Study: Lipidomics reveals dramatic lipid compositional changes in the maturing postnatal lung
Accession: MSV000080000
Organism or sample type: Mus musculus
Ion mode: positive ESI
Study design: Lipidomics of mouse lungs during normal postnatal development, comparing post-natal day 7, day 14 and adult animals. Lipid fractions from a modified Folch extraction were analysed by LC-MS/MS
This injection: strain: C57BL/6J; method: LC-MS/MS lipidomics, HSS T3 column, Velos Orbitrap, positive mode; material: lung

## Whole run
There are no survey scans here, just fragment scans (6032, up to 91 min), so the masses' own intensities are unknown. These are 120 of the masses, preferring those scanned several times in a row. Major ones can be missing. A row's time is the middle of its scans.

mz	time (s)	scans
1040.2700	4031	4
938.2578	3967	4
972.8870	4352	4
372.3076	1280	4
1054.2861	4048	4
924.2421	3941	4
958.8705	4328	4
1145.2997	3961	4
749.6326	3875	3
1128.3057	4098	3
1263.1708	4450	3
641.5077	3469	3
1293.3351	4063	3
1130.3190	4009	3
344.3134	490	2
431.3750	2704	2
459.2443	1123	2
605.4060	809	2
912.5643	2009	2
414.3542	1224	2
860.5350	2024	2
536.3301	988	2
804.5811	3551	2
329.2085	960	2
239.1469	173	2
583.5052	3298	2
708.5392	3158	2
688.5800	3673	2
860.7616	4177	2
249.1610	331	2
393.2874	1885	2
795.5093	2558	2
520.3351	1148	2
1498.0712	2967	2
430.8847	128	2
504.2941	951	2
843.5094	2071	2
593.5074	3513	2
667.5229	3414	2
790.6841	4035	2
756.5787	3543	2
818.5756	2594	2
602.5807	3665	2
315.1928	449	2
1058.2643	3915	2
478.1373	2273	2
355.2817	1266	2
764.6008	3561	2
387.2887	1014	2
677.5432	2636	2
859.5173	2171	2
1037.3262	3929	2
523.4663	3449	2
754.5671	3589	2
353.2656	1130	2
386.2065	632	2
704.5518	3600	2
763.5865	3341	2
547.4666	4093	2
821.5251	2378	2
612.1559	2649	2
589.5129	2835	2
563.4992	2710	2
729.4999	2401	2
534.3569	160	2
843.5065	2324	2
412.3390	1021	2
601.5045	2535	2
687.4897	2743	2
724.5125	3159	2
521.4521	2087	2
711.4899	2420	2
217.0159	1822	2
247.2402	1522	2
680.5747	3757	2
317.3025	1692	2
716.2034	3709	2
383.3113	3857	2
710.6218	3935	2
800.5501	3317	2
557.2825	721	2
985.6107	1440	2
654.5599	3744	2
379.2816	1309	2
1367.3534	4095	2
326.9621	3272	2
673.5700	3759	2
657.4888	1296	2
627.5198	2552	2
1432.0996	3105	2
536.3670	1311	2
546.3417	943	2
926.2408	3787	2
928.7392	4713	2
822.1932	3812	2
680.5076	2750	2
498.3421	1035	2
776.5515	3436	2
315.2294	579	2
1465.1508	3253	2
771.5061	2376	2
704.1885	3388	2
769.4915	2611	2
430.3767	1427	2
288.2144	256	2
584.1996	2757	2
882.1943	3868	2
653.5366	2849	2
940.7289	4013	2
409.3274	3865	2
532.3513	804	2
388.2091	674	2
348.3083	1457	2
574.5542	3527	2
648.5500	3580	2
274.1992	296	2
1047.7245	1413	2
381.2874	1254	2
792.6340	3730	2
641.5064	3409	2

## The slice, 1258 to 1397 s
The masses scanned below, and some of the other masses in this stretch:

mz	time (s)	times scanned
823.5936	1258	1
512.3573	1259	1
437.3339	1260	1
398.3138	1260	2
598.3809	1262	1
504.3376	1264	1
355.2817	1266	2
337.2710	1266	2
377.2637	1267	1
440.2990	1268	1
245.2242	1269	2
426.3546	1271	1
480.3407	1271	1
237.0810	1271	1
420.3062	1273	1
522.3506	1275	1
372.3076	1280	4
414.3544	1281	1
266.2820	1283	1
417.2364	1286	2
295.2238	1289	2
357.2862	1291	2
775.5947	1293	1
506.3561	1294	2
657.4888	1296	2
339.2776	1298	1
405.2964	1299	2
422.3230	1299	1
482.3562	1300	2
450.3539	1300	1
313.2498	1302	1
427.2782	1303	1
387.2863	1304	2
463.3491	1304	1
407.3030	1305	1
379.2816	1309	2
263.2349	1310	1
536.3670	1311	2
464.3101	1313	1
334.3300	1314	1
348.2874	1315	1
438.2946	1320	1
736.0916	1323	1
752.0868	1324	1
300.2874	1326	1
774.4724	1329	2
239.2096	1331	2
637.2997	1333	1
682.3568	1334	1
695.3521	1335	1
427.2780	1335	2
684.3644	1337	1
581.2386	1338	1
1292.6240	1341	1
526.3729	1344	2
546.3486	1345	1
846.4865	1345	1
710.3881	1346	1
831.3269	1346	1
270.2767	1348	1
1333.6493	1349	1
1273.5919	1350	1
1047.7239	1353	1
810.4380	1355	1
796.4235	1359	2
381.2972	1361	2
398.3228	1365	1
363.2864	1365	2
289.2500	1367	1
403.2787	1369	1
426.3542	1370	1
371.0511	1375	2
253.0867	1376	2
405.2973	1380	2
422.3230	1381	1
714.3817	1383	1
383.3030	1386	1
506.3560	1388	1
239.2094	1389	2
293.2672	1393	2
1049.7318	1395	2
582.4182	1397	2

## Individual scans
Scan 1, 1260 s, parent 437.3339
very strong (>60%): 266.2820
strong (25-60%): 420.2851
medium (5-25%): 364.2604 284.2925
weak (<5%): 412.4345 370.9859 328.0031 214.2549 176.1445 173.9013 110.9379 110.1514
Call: Formula candidates: C25H45N2O4+, score 0.34. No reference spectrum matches.

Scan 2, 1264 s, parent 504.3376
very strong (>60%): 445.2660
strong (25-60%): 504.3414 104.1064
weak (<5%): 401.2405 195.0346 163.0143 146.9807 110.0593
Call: A weak lead: LPC O-16:0, C24H52NO6P, [M+Na]+.
Peaks: 504.3414 C24H52NNaO6P+ precursor; 445.2660 C21H43NaO6P+ (loss of C3H9N); 104.1064 C5H14NO+

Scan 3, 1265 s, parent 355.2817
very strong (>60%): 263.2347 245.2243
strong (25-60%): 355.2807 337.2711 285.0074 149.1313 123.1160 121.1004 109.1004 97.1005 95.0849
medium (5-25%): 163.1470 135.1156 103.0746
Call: Lipid MG 18:2 (C21H38O4, [M+H]+), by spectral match. Compound class: monoacylglycerol.
Peaks: 355.2807 C21H39O4+ precursor; 337.2711 C21H37O3+ (loss of H2O); 263.2347 C18H31O+ (loss of C3H8O3); 245.2243 C18H29+; 163.1470 C12H19+; 149.1313 C11H17+; 135.1156 C10H15+; 123.1160 C9H15+; 121.1004 C9H13+; 109.1004 C8H13+; 97.1005 C7H13+; 95.0849 C7H11+

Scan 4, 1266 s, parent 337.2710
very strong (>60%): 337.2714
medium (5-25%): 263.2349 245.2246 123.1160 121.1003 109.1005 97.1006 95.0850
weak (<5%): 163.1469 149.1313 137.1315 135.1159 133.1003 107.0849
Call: The ion is C21H37O3+.
Peaks: 337.2714 C21H37O3+ precursor; 263.2349 C18H31O+ (loss of C3H6O2); 245.2246 C18H29+ (loss of C3H8O3); 163.1469 C12H19+; 149.1313 C11H17+; 137.1315 C10H17+; 135.1159 C10H15+; 133.1003 C10H13+; 123.1160 C9H15+; 121.1003 C9H13+; 109.1005 C8H13+; 107.0849 C8H11+; 97.1006 C7H13+; 95.0850 C7H11+

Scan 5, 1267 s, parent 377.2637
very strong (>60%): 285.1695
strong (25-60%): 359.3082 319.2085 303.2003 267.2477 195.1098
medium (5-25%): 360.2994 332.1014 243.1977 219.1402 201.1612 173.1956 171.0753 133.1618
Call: Appears at about the same time as scan 3, and together they fit one molecule, C21H38O4, as [M+H]+ there and [M+Na]+ here. The ion is then C21H38NaO4+.

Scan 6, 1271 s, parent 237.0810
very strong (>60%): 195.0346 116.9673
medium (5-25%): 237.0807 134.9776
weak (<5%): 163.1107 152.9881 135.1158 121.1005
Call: Reads as inorganic or metal-containing ion.

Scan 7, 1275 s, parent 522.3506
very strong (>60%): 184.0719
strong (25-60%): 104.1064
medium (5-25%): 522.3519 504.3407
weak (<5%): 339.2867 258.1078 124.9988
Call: lysophosphatidylcholine; LPC 18:1; C26H52NO7P; [M+H]+.
Peaks: 522.3519 C26H53NO7P+ precursor; 504.3407 C26H51NO6P+ (loss of H2O); 184.0719 C5H15NO4P+; 104.1064 C5H14NO+

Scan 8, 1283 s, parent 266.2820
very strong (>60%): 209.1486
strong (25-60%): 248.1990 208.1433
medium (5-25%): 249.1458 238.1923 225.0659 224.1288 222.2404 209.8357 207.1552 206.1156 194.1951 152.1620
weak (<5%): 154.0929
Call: Tentative composition C18H36N+. Much of the strong signal is not assigned to this ion.

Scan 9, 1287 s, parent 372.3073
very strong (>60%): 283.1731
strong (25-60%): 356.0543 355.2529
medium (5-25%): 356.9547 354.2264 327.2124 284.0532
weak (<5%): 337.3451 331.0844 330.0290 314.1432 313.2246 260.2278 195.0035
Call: Tentative composition C21H42NO4+. Much of the strong signal is not assigned to this ion.

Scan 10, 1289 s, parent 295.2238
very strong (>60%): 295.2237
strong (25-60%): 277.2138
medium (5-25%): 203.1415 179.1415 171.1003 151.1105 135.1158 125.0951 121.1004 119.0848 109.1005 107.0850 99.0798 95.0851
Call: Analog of FA 18:2;O; mass difference -2.0157, -H2. 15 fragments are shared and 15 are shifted. So [M+H]+ of C18H30O3. The formula is firmer than the structure.
Peaks: 295.2237 C18H31O3+ precursor; 277.2138 C18H29O2+ (loss of H2O); 179.1415 C12H19O+; 151.1105 C10H15O+; 135.1158 C10H15+; 125.0951 C8H13O+; 121.1004 C9H13+; 119.0848 C9H11+; 109.1005 C8H13+; 107.0850 C8H11+; 99.0798 C6H11O+; 95.0851 C7H11+

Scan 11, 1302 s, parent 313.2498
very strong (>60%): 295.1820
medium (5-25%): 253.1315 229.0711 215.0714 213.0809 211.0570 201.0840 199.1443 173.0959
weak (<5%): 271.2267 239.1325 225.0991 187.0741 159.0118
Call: Tentative composition C22H33O+. Another ion of the same compound would help confirm this. Much of the strong signal is not assigned to this ion.

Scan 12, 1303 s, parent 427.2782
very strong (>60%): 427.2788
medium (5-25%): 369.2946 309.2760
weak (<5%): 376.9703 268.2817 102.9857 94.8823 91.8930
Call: A weak lead: MG 22:5, C25H40O4, [M+Na]+. Another ion of the same compound would help confirm this.
Peaks: 427.2788 C25H40NaO4+ precursor; 309.2760 C20H37O2+

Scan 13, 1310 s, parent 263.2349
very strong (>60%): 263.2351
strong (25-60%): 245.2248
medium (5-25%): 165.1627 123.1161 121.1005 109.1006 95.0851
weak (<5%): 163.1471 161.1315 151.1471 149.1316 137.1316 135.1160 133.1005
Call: The ion is C18H31O+. Likely class: Fatty Acyls.
Peaks: 263.2351 C18H31O+ precursor; 245.2248 C18H29+ (loss of H2O); 165.1627 C12H21+ (loss of C6H10O); 163.1471 C12H19+; 161.1315 C12H17+; 151.1471 C11H19+; 149.1316 C11H17+; 137.1316 C10H17+; 135.1160 C10H15+; 133.1005 C10H13+; 123.1161 C9H15+; 121.1005 C9H13+; 109.1006 C8H13+; 95.0851 C7H11+

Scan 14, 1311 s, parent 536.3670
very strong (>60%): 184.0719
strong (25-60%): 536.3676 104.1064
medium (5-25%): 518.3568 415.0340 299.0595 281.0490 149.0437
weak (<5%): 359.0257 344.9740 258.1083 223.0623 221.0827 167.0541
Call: Fragments are those of a lysophosphatidylcholine. Mass fits LPC 19:1, C27H54NO7P, as [M+H]+.
Peaks: 536.3676 C27H55NO7P+ precursor; 518.3568 C27H53NO6P+ (loss of H2O); 184.0719 C5H15NO4P+; 104.1064 C5H14NO+

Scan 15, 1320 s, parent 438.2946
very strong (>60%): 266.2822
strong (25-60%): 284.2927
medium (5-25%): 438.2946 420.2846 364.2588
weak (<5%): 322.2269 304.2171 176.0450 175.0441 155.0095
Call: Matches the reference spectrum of LPE O-16:1: C21H44NO6P, ion [M+H]+. The chain is known only by its carbons and double bonds.
Peaks: 438.2946 C21H45NO6P+ precursor; 420.2846 C21H43NO5P+ (loss of H2O); 364.2588 C18H39NO4P+ (loss of C3H6O2); 284.2927 C18H38NO+; 266.2822 C18H36N+; 155.0095 C3H8O5P+

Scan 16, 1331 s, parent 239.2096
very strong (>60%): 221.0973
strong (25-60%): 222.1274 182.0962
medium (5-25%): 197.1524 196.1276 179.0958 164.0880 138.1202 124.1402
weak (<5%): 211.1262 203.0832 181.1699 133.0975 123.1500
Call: The ion is C14H27N2O+. A better scan would help confirm this. Much of the strong signal is not assigned to this ion.

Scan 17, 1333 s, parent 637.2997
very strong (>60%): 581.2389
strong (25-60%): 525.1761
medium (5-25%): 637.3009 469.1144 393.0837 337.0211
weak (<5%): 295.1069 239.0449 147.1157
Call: Losses from the precursor: C4H8 to 581.2389. Formula candidates: C28H46N4NaO11+, score 0.34. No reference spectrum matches.

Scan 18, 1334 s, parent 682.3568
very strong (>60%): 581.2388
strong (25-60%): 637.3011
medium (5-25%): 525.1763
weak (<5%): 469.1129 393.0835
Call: Losses from the precursor: C2H7N to 637.3011. Formula candidates: C31H56NO15+, score 0.22; C35H56NO10S+, score 0.16. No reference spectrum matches.

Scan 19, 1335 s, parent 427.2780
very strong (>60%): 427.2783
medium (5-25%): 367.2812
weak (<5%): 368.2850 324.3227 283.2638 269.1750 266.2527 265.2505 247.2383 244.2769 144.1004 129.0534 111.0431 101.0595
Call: Fragments with one fitting formula: 129.0534 C6H9O3+, 111.0431 C6H7O2+, 101.0595 C5H9O2+. Formula: undetermined. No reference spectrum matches.

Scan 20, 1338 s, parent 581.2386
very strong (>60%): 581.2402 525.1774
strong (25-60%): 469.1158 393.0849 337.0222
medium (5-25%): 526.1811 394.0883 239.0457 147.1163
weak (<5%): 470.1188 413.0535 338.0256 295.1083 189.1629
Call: Losses from the precursor: C4H8 to 525.1774. Fragments with one fitting formula: 147.1163 C11H15+. Formula: undetermined. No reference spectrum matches.

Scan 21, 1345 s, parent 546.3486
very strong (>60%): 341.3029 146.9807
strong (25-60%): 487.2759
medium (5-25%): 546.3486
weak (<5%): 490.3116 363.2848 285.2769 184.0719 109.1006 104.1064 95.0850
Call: Likely the lipid LPC 18:0 (C26H54NO7P, [M+Na]+).
Peaks: 546.3486 C26H54NNaO7P+ precursor; 487.2759 C23H45NaO7P+ (loss of C3H9N); 341.3029 C21H41O3+; 146.9807 C2H5NaO4P+; 104.1064 C5H14NO+

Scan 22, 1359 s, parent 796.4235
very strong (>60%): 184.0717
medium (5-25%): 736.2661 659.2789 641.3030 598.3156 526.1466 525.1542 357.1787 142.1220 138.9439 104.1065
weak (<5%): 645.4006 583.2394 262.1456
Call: Fragments with one fitting formula: 142.1220 C8H16NO+, 104.1065 C5H14NO+. Formula: undetermined. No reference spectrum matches.

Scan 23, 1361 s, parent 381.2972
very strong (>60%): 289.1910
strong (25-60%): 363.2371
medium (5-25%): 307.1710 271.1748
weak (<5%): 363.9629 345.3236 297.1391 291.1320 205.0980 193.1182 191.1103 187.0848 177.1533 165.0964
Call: The ion is C23H41O4+. A better scan would help confirm this. Much of the strong signal is not assigned to this ion.

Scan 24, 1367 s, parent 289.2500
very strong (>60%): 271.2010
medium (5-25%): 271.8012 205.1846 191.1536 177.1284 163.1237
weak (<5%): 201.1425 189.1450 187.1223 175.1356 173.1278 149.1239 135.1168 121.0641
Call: The ion is C20H33O+. A better scan would help confirm this. Much of the strong signal is not assigned to this ion.

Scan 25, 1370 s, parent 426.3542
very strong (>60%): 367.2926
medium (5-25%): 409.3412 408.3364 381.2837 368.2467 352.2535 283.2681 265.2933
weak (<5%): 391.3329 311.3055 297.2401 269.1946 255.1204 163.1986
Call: The ion is C25H48NO4+. A better scan would help confirm this. Much of the strong signal is not assigned to this ion.

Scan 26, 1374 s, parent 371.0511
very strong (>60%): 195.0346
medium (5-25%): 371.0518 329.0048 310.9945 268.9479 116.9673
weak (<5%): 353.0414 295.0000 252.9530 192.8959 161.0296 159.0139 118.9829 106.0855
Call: Reads as metal adduct ion.

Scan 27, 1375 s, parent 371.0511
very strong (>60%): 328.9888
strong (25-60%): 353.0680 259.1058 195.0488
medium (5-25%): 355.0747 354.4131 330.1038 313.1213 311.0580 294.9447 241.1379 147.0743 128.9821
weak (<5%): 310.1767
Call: Reads as metal adduct ion. A better scan would help confirm this.

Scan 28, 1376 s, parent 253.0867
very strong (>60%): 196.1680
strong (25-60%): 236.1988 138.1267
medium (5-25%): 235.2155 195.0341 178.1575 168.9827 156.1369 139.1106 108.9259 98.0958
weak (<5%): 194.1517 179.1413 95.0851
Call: Fragments with one fitting formula: 139.1106 C9H15O+. Formula: undetermined. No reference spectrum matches.

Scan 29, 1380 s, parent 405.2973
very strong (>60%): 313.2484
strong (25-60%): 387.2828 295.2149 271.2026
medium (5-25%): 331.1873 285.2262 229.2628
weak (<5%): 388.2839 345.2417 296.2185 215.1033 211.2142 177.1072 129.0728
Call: The ion is C25H41O4+. A better scan would help confirm this. Much of the strong signal is not assigned to this ion.

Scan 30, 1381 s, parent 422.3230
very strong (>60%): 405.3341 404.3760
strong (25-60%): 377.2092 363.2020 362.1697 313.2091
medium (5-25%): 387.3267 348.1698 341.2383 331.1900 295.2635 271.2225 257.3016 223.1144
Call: Tentative composition C25H44NO4+. Another ion of the same compound would help confirm this. Much of the strong signal is not assigned to this ion.

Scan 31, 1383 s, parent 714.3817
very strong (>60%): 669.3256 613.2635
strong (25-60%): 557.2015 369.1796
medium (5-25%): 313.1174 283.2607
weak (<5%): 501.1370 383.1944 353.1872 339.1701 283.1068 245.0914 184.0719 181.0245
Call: Losses from the precursor: C2H7N to 669.3256. Formula candidates: C30H61NNaO16+, score 0.21. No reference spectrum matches.

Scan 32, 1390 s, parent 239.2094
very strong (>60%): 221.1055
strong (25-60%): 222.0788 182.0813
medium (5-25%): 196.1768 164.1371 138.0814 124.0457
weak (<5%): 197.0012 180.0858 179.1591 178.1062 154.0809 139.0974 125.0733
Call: The ion is C14H27N2O+. A better scan would help confirm this. Much of the strong signal is not assigned to this ion.

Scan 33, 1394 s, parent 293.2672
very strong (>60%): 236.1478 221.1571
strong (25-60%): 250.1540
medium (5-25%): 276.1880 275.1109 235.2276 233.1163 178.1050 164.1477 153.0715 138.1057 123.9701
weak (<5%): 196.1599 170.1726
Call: The ion is C17H33N4+. A better scan would help confirm this. Much of the strong signal is not assigned to this ion.

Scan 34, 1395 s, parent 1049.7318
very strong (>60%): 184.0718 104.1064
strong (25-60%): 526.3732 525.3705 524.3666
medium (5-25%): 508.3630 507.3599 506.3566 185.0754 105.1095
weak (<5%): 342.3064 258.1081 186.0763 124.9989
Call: Tentative composition C52H109N2O14P2+. The selected precursor is its M+2 isotope peak.

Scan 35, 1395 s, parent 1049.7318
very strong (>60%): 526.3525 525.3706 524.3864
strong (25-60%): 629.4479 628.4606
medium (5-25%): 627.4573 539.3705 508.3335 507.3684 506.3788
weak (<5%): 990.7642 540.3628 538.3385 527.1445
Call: Tentative composition C52H109N2O14P2+. The selected precursor is its M+2 isotope peak.

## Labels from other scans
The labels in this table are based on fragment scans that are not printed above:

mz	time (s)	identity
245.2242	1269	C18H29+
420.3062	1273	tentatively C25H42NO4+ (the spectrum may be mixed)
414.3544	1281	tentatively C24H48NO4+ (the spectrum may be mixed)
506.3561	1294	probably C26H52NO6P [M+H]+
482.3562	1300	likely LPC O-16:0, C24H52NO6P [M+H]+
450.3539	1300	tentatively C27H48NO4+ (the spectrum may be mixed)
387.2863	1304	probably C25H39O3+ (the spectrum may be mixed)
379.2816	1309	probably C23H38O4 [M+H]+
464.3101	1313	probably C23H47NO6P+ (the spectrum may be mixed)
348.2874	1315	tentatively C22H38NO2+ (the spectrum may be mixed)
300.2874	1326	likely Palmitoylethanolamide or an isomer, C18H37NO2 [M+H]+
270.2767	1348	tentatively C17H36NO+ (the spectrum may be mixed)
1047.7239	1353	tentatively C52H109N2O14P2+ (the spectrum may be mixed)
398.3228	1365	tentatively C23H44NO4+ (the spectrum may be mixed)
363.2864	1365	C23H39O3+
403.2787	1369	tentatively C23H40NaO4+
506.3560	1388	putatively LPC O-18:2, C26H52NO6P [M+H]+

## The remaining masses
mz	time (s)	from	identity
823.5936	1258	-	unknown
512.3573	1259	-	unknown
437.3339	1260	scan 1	unknown
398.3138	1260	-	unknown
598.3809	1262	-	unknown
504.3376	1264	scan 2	tentatively LPC O-16:0, C24H52NO6P [M+Na]+
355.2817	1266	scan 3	putatively MG 18:2, C21H38O4 [M+H]+
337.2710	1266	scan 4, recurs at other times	C21H37O3+ (perhaps background, or a peak's tail)
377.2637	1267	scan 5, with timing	probably [M+Na]+ of the molecule that gives 355.2817 (putatively MG 18:2)
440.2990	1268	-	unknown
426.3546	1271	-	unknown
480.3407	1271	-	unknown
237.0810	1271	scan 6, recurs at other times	probably an inorganic or metal-containing ion (perhaps background, or a peak's tail)
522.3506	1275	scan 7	LPC 18:1, C26H52NO7P [M+H]+
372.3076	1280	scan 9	tentatively C21H42NO4+ (the spectrum may be mixed)
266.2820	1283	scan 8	tentatively C18H36N+ (the spectrum may be mixed)
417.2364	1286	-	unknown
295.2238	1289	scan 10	probably C18H30O3 [M+H]+
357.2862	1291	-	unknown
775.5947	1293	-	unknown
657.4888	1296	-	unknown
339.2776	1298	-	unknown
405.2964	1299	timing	probably [M+H]+ of the molecule that gives 427.2782 (tentatively MG 22:5)
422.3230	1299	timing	probably [M+NH4]+ of the molecule that gives 427.2782 (tentatively MG 22:5)
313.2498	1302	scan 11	tentatively C22H33O+ (the spectrum may be mixed)
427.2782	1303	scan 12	tentatively MG 22:5, C25H40O4 [M+Na]+
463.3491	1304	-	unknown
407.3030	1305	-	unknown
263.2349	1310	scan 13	C18H31O+
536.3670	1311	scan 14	LPC 19:1, C27H54NO7P [M+H]+
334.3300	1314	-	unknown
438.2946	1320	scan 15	putatively LPE O-16:1, C21H44NO6P [M+H]+
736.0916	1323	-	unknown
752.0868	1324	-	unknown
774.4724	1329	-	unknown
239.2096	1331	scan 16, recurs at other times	probably C14H27N2O+ (the spectrum may be mixed) (perhaps background, or a peak's tail)
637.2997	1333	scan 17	unknown
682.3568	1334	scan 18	unknown
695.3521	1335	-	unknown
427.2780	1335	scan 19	unknown
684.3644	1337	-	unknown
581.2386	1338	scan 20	unknown
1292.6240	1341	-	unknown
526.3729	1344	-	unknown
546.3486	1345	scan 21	likely LPC 18:0, C26H54NO7P [M+Na]+
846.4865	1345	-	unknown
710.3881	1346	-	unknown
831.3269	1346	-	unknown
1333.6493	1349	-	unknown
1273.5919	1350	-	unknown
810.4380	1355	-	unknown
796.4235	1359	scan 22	unknown
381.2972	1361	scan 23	probably C23H41O4+ (the spectrum may be mixed)
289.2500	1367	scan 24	probably C20H33O+ (the spectrum may be mixed)
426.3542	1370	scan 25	probably C25H48NO4+ (the spectrum may be mixed)
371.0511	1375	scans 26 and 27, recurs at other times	probably a metal adduct ion (perhaps background, or a peak's tail)
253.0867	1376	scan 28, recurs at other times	unknown (perhaps background, or a peak's tail)
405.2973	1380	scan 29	probably C25H41O4+ (the spectrum may be mixed)
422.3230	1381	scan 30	tentatively C25H44NO4+ (the spectrum may be mixed)
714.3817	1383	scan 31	unknown
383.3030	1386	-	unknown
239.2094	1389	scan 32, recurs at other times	probably C14H27N2O+ (the spectrum may be mixed) (perhaps background, or a peak's tail)
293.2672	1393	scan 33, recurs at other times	probably C17H33N4+ (the spectrum may be mixed) (perhaps background, or a peak's tail)
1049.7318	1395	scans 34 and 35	perhaps an isotope peak of C52H109N2O14P2+
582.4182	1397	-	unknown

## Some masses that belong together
- At 1266 s, 2 masses probably come from one molecule, putatively MG 18:2 (C21H38O4): 355.2817 [M+H]+ and 377.2637 [M+Na]+.
- At 1303 s, 3 masses probably come from one molecule, tentatively MG 22:5 (C25H40O4): 427.2782 [M+Na]+, 405.2964 [M+H]+ and 422.3230 [M+NH4]+.